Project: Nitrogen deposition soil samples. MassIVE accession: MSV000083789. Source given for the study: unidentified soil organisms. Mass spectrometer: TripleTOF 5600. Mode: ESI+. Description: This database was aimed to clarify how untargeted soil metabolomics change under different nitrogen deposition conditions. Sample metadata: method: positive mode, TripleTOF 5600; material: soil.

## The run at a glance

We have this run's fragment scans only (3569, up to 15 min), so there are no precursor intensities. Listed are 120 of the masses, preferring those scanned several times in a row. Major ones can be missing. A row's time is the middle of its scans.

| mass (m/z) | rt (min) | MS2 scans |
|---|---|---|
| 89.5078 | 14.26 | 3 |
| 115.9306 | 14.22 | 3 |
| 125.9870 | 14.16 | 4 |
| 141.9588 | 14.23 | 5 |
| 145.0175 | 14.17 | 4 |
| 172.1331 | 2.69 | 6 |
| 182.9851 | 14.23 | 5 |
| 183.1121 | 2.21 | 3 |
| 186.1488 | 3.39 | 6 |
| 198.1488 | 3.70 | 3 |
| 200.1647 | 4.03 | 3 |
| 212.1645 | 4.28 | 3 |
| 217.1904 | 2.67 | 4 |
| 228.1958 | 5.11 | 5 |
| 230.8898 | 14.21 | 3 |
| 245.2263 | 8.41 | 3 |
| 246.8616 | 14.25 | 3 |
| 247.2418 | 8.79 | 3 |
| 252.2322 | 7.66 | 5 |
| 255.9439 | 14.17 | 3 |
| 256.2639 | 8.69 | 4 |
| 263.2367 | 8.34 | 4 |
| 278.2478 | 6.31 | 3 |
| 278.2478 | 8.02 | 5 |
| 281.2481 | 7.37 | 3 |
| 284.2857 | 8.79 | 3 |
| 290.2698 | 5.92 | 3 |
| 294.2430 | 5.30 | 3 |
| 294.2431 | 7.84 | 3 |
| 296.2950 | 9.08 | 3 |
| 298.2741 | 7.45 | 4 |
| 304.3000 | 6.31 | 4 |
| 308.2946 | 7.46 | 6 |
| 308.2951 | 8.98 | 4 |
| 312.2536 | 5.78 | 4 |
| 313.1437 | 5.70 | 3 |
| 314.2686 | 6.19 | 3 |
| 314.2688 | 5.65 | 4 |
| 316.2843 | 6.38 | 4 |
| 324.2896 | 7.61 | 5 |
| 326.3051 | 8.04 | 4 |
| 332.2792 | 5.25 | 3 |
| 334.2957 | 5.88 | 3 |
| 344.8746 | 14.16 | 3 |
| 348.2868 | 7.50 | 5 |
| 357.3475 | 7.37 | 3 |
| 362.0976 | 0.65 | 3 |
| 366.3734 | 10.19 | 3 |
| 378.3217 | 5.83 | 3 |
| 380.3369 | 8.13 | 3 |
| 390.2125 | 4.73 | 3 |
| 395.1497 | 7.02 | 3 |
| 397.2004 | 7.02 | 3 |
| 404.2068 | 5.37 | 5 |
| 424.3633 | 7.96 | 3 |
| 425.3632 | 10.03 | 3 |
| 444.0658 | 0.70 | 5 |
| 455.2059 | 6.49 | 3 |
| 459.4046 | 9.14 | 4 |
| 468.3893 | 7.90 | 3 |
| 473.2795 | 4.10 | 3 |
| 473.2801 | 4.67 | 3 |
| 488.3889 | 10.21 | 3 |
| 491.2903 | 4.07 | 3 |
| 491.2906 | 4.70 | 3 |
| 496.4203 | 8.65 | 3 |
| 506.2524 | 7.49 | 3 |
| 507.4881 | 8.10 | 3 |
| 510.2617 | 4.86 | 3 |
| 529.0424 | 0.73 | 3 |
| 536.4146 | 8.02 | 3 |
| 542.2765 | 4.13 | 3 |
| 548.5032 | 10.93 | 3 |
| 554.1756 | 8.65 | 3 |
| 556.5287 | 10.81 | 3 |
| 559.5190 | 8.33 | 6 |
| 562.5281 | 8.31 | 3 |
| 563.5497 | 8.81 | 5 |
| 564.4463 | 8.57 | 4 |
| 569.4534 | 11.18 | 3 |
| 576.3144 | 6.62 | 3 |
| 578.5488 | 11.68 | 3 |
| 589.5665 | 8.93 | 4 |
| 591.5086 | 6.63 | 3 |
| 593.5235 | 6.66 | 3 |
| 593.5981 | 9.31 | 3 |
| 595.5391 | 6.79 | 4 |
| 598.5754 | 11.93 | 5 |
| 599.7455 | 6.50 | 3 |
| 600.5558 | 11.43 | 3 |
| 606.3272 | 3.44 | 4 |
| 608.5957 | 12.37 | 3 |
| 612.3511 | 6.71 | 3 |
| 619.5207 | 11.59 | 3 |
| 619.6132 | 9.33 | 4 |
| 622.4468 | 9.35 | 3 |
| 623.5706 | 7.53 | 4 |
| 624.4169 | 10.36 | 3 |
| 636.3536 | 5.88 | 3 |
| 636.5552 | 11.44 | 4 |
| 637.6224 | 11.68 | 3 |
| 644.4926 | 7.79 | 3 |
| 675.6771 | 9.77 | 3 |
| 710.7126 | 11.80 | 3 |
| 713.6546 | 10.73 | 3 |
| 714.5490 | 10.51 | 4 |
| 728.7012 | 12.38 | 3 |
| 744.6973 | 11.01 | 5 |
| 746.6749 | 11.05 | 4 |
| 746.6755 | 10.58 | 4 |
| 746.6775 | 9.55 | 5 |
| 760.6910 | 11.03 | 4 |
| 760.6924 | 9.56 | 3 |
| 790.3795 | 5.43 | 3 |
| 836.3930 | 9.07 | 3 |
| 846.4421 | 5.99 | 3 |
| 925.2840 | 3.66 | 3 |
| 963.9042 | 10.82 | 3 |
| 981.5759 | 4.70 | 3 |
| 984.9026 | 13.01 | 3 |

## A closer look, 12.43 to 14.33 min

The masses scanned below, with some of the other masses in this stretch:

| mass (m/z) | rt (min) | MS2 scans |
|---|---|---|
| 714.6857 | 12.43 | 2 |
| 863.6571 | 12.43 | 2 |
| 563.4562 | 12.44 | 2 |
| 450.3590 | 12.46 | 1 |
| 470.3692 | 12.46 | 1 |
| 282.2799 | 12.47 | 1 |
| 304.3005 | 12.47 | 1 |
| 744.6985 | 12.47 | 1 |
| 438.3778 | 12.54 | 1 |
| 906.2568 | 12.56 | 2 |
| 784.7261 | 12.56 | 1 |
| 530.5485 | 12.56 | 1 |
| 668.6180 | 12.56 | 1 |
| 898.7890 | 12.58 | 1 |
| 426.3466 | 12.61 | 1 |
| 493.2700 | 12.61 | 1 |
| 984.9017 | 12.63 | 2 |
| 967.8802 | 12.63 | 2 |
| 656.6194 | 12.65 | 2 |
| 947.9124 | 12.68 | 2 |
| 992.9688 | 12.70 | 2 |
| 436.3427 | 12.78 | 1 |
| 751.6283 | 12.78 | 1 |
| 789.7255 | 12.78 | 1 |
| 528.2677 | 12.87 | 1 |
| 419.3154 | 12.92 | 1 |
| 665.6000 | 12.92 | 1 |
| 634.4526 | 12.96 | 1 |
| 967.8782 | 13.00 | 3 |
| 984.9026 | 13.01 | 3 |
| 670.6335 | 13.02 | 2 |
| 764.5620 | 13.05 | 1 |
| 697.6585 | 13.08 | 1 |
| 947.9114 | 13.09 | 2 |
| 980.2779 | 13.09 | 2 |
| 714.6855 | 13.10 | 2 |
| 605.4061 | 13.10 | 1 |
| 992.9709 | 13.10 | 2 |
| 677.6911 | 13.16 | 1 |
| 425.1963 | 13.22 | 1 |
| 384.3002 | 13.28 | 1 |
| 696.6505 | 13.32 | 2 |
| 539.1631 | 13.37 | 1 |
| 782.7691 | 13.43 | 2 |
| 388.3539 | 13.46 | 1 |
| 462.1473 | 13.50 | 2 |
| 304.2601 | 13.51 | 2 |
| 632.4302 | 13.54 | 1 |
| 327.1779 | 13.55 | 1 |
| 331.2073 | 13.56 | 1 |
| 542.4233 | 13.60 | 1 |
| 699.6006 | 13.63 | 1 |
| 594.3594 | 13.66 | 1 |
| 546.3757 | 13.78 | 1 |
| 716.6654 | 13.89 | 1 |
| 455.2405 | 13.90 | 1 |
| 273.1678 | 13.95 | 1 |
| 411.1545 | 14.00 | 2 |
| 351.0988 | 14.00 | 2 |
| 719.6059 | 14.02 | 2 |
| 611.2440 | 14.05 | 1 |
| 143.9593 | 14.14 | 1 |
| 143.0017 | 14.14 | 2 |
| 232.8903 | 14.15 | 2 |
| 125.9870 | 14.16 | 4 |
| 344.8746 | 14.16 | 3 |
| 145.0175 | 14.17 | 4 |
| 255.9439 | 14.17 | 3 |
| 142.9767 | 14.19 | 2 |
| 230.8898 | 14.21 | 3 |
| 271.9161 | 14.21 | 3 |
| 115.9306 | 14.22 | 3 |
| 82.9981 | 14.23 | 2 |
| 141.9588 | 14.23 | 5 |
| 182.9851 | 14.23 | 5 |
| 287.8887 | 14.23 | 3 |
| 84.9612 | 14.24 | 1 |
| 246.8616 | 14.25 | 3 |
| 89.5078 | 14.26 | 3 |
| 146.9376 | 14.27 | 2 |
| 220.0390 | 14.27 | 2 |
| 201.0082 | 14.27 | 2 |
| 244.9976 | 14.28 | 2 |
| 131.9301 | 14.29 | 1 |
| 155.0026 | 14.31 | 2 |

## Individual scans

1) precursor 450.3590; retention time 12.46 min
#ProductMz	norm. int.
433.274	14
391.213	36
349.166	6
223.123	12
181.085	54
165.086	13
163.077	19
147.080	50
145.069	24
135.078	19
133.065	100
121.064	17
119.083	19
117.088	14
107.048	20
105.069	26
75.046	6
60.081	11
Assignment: Best ion formula, uncertain: C27H48NO4+. Estimated probability 0.53.
Annotated peaks:
  60.081: C3H10N+
  105.069: C8H9+
  107.048: C7H7O+
  121.064: C8H9O+
  133.065: C9H9O+
  147.080: C10H11O+
  181.085: C10H13O3+

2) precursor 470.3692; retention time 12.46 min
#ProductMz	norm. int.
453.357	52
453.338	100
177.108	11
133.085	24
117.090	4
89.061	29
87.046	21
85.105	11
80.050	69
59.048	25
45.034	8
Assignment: Best ion formula, uncertain: C23H52NO8+. The call may need more than this one scan. Estimated probability 0.56.
Annotated peaks:
  45.034: C2H5O+
  59.048: C3H7O+
  87.046: C4H7O2+
  89.061: C4H9O2+
  117.090: C6H13O2+
  133.085: C6H13O3+
  453.338: C23H49O8+

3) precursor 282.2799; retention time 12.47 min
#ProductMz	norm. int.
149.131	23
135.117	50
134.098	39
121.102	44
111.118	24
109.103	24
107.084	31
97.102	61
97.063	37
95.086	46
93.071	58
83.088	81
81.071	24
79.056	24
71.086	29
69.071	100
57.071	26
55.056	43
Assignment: The ion is C18H36NO+. Estimated probability 1.00.
Annotated peaks:
  57.071: C4H9+
  69.071: C5H9+
  71.086: C5H11+
  81.071: C6H9+
  93.071: C7H9+
  95.086: C7H11+
  97.063: C6H9O+
  97.102: C7H13+
  107.084: C8H11+
  121.102: C9H13+
  135.117: C10H15+
  149.131: C11H17+

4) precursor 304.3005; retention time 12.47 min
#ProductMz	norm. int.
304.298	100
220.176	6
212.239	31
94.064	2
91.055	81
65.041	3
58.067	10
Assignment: Benzododecinium, CCCCCCCCCCCC[N+](C)(C)Cc1ccccc1 or a close isomer (C21H38N, [M]+). Estimated probability 0.95.
Ranked candidates for C21H38N [M]+:
  Benzododecinium, CCCCCCCCCCCC[N+](C)(C)Cc1ccccc1 (0.48)
  something else (0.52)
Annotated peaks:
  91.055: C7H7+
  212.239: C14H30N+
  304.298: precursor

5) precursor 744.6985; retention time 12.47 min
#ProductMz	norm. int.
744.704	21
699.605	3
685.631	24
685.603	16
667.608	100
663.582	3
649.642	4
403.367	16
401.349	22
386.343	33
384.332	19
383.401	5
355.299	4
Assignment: Formula candidates: C47H90N3O3+, score 0.31. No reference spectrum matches.

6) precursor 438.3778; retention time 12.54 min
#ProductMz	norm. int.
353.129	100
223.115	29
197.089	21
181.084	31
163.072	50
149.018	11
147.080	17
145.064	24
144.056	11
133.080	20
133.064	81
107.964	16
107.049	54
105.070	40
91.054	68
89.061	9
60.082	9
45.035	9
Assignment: By mass alone: 89.061 C4H9O2+, 60.082 C3H10N+. No formula scored well. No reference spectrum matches.

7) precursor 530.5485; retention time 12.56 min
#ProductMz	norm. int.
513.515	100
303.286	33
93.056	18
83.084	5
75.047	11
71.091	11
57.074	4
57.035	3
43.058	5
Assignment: The ion is C33H72NO3+.

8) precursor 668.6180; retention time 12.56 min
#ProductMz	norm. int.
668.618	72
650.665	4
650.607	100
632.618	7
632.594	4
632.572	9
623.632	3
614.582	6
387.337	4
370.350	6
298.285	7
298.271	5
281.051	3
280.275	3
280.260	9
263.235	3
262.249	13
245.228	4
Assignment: Likely formula C41H81NO5 ([M+H]+, ion C41H82NO5+). Estimated probability 0.95. Likely class: Sphingolipids.
Annotated peaks:
  298.271: C18H36NO2+
  614.582: C41H76NO2+
  650.607: C41H80NO4+
  668.618: precursor

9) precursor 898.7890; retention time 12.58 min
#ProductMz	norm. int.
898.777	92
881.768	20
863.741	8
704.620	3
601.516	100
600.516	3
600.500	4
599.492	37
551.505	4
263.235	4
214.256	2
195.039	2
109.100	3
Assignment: Best ion formula, uncertain: C57H104NO6+. A better scan would help confirm this. Estimated probability 0.80.
Annotated peaks:
  263.235: C18H31O+
  551.505: C35H67O4+
  600.500: C38H66NO4+
  601.516: C39H69O4+
  863.741: C57H99O5+
  898.777: precursor

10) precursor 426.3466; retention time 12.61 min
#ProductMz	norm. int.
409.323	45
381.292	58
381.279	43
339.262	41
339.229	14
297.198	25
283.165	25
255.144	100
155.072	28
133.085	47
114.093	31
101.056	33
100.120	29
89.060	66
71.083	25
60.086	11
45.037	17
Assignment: By mass alone: 114.093 C6H12NO+, 89.060 C4H9O2+. No formula scored well. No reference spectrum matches.

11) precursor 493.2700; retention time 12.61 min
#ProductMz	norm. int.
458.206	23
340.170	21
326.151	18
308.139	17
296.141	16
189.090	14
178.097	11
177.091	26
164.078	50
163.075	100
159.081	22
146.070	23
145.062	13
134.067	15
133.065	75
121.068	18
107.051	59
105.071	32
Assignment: No formula scored well. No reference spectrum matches.

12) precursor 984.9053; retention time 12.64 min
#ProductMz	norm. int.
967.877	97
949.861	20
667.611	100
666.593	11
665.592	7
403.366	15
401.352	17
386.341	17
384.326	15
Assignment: Neutral losses: NH3 to 967.877, H2O + NH3 to 949.861. No formula scored well. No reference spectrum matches.

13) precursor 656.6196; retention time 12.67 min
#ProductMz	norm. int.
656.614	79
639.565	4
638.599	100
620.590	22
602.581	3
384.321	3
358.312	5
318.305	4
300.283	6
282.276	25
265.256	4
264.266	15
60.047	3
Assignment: The ion is C40H82NO5+. A better scan would help confirm this.

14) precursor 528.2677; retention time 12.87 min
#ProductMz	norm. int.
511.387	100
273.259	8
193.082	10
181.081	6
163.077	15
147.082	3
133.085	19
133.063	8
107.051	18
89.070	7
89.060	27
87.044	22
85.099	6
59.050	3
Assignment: By mass alone: 89.070 C3H9N2O+, 89.060 C4H9O2+, 87.044 C4H7O2+. No formula scored well. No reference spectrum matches.

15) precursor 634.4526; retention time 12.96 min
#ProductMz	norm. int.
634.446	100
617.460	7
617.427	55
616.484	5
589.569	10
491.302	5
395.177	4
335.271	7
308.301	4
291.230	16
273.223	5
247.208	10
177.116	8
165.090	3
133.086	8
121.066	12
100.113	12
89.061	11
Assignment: The ion is C33H64NO10+. Estimated probability 1.00. Likely class: Phenol ethers.
Annotated peaks:
  89.061: C4H9O2+
  121.066: C8H9O+
  133.086: C6H13O3+
  165.090: C10H13O2+
  273.223: C19H29O+
  291.230: C19H31O2+
  335.271: C25H35+
  617.427: C33H61O10+
  634.446: precursor

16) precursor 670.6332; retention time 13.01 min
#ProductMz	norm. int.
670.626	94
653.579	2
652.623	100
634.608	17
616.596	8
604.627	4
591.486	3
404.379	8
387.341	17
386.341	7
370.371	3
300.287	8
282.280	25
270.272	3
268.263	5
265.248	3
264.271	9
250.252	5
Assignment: Likely formula C41H83NO5 ([M+H]+, ion C41H84NO5+). Estimated probability 0.94.
Annotated peaks:
  250.252: C17H32N+
  264.271: C18H34N+
  268.263: C17H34NO+
  282.280: C18H36NO+
  300.287: C18H38NO2+
  616.596: C41H78NO2+
  634.608: C41H80NO3+
  652.623: C41H82NO4+
  670.626: precursor

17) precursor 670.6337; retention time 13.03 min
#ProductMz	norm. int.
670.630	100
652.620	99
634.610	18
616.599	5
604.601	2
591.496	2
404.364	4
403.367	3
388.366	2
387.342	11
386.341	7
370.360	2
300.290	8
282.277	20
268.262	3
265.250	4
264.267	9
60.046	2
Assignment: Likely formula C41H83NO5 ([M+H]+, ion C41H84NO5+). Estimated probability 0.94. Likely class: Sphingolipids.
Annotated peaks:
  264.267: C18H34N+
  265.250: C18H33O+
  282.277: C18H36NO+
  300.290: C18H38NO2+
  387.342: C23H47O4+
  616.599: C41H78NO2+
  634.610: C41H80NO3+
  652.620: C41H82NO4+
  670.630: precursor

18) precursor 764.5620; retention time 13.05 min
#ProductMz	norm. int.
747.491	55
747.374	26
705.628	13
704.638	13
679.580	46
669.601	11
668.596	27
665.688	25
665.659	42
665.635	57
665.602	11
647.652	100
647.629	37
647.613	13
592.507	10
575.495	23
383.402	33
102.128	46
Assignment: By mass alone: 102.128 C6H16N+. No formula scored well. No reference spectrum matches.

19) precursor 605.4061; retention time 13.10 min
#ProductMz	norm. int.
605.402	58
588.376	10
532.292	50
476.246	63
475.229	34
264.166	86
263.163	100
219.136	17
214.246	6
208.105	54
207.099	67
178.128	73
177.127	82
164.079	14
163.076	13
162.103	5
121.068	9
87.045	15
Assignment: Neutral losses: NH3 to 588.376. By mass alone: 87.045 C4H7O2+. No formula scored well. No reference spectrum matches.

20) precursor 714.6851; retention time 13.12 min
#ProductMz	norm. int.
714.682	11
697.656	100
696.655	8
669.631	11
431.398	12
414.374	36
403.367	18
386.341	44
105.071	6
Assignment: Best ion formula, uncertain: C46H88N3O2+. Estimated probability 0.74.
Annotated peaks:
  105.071: C8H9+
  386.341: C26H44NO+
  403.367: C26H47N2O+
  414.374: C28H48NO+
  431.398: C28H51N2O+
  669.631: C44H81N2O2+
  697.656: C46H85N2O2+
  714.682: precursor

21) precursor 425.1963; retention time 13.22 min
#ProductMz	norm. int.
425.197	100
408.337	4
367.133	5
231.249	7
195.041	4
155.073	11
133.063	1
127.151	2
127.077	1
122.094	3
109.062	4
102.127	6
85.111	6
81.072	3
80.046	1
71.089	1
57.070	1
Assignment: By mass alone: 102.127 C6H16N+, 57.070 C4H9+. No formula scored well. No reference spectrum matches.

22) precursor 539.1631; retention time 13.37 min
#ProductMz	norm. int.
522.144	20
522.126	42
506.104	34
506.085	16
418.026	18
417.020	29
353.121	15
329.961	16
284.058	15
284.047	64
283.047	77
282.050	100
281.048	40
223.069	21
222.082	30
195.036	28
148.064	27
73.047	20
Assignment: Formula candidates: C22H27N4O12+, score 0.16; C25H28N2NaO10+, score 0.11. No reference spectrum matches.

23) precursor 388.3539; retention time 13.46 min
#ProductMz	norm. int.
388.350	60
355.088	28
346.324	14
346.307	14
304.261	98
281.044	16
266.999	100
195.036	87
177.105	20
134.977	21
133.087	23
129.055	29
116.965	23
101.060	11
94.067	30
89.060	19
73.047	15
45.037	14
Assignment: Neutral losses: C3H6 to 346.307. By mass alone: 89.060 C4H9O2+. No formula scored well. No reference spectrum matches.

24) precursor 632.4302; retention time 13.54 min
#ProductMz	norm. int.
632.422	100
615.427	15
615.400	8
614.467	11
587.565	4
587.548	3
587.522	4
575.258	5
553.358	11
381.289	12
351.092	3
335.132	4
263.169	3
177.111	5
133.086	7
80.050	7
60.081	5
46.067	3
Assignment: Neutral losses: NH3 to 615.400. By mass alone: 80.050 C5H6N+, 60.081 C3H10N+. Formula candidates: C40H58NO5+, score 0.21; C33H63NO8P+, score 0.19. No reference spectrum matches.

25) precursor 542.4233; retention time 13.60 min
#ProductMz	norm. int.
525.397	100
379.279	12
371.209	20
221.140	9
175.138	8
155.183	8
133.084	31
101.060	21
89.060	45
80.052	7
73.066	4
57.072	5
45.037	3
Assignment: Neutral losses: NH3 to 525.397. By mass alone: 89.060 C4H9O2+, 57.072 C4H9+. No formula scored well. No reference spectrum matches.

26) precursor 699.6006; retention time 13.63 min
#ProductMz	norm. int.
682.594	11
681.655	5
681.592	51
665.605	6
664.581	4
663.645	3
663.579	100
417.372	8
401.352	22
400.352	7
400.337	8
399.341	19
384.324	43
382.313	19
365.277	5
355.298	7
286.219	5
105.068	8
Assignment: Neutral losses: H2O to 681.592, 2 H2O to 663.579. No formula scored well. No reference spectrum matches.

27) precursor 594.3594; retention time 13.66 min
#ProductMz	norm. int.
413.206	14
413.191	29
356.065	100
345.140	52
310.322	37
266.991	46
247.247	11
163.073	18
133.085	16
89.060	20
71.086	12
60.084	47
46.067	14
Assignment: By mass alone: 89.060 C4H9O2+, 71.086 C5H11+. No formula scored well. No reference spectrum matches.

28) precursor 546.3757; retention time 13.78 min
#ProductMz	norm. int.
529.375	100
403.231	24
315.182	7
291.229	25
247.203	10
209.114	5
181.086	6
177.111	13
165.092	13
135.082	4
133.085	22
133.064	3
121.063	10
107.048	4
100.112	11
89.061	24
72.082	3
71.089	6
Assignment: By mass alone: 100.112 C6H14N+, 89.061 C4H9O2+. No formula scored well. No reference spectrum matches.

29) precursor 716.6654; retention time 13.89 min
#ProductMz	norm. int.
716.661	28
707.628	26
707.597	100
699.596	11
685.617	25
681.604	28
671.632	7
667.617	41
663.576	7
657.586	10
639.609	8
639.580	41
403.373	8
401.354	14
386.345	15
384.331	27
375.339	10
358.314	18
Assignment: Neutral losses: CH5N to 685.617, C3H9N to 657.586. No formula scored well. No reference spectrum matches.

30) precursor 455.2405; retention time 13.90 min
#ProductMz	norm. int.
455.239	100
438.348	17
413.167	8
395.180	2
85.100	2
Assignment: Best ion formula, uncertain: C25H36NaO6+.

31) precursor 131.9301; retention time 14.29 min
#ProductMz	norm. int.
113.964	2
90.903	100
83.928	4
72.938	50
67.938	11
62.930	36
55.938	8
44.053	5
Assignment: Reads as inorganic or metal-containing ion. Estimated probability 0.80.

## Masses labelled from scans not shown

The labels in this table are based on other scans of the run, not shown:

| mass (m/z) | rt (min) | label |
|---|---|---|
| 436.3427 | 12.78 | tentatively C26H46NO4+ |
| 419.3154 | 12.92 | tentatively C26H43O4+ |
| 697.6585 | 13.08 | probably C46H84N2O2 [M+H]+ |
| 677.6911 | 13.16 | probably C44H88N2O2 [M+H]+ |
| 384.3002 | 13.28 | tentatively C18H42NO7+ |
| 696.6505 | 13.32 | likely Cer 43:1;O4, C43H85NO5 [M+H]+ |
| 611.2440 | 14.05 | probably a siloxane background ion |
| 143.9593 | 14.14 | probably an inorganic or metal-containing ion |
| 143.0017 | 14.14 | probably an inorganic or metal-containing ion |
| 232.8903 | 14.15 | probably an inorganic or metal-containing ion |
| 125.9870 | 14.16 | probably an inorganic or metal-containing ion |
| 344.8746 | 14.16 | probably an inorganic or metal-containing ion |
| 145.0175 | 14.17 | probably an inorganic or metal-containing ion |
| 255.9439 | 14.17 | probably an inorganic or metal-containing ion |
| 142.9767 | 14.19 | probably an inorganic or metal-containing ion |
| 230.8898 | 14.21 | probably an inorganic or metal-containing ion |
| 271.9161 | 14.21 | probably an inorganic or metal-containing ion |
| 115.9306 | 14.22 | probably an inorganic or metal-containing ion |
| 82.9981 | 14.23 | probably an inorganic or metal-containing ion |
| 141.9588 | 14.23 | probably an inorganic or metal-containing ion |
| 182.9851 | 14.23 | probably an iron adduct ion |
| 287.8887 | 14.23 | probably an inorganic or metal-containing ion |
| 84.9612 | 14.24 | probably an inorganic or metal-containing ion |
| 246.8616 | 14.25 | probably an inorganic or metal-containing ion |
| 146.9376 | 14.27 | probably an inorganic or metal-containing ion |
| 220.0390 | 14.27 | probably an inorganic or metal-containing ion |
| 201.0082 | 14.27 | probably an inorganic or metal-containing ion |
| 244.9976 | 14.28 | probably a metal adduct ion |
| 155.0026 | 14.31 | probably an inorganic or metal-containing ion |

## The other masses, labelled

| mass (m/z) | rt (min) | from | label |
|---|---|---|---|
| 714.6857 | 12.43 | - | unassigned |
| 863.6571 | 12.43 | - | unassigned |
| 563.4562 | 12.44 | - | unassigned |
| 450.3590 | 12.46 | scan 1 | tentatively C27H48NO4+ |
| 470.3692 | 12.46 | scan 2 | tentatively C23H52NO8+ |
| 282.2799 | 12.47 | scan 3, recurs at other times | C18H36NO+ (perhaps background, or a peak's tail) |
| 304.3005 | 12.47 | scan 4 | Benzododecinium or an isomer, C21H38N [M]+, usually a lab contaminant |
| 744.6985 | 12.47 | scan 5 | unassigned |
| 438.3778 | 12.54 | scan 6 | unassigned |
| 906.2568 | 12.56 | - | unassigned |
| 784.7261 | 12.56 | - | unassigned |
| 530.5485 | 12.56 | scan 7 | probably C33H72NO3+ |
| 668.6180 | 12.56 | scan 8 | probably C41H81NO5 [M+H]+ |
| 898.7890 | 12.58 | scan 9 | tentatively C57H104NO6+ |
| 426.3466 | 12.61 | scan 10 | unassigned |
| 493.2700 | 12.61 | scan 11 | unassigned |
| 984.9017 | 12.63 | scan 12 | unassigned |
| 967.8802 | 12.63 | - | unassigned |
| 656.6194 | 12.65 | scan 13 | probably C40H82NO5+ |
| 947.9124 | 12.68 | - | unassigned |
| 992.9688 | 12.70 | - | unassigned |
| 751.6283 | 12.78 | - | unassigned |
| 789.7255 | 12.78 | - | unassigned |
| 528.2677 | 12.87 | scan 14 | unassigned |
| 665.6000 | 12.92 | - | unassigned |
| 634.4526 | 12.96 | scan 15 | C33H64NO10+ |
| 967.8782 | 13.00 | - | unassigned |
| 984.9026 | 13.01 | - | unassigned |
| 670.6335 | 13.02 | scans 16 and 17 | probably C41H83NO5 [M+H]+ |
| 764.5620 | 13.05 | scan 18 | unassigned |
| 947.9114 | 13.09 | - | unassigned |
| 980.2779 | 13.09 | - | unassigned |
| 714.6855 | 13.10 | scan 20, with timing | probably [M+NH4]+ of the molecule that gives 697.6585 (C46H84N2O2) |
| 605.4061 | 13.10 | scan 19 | unassigned |
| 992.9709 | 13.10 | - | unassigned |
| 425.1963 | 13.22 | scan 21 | unassigned |
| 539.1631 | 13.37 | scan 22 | unassigned |
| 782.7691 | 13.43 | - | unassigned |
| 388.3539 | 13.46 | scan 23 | unassigned |
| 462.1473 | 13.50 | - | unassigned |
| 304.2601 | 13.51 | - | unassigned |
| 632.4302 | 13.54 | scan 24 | unassigned |
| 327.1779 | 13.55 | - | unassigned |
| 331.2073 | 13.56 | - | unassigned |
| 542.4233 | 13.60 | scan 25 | unassigned |
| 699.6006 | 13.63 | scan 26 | unassigned |
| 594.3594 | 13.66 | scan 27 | unassigned |
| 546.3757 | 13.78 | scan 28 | unassigned |
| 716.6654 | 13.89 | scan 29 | unassigned |
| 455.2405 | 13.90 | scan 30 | tentatively C25H36NaO6+ |
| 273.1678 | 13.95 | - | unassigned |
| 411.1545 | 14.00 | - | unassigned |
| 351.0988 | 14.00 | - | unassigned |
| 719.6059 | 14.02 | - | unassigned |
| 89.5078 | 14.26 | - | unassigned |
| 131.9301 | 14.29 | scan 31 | probably an inorganic or metal-containing ion |

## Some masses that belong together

- At 13.08 min, 2 masses probably come from one molecule, C46H84N2O2: 697.6585 [M+H]+ and 714.6855 [M+NH4]+.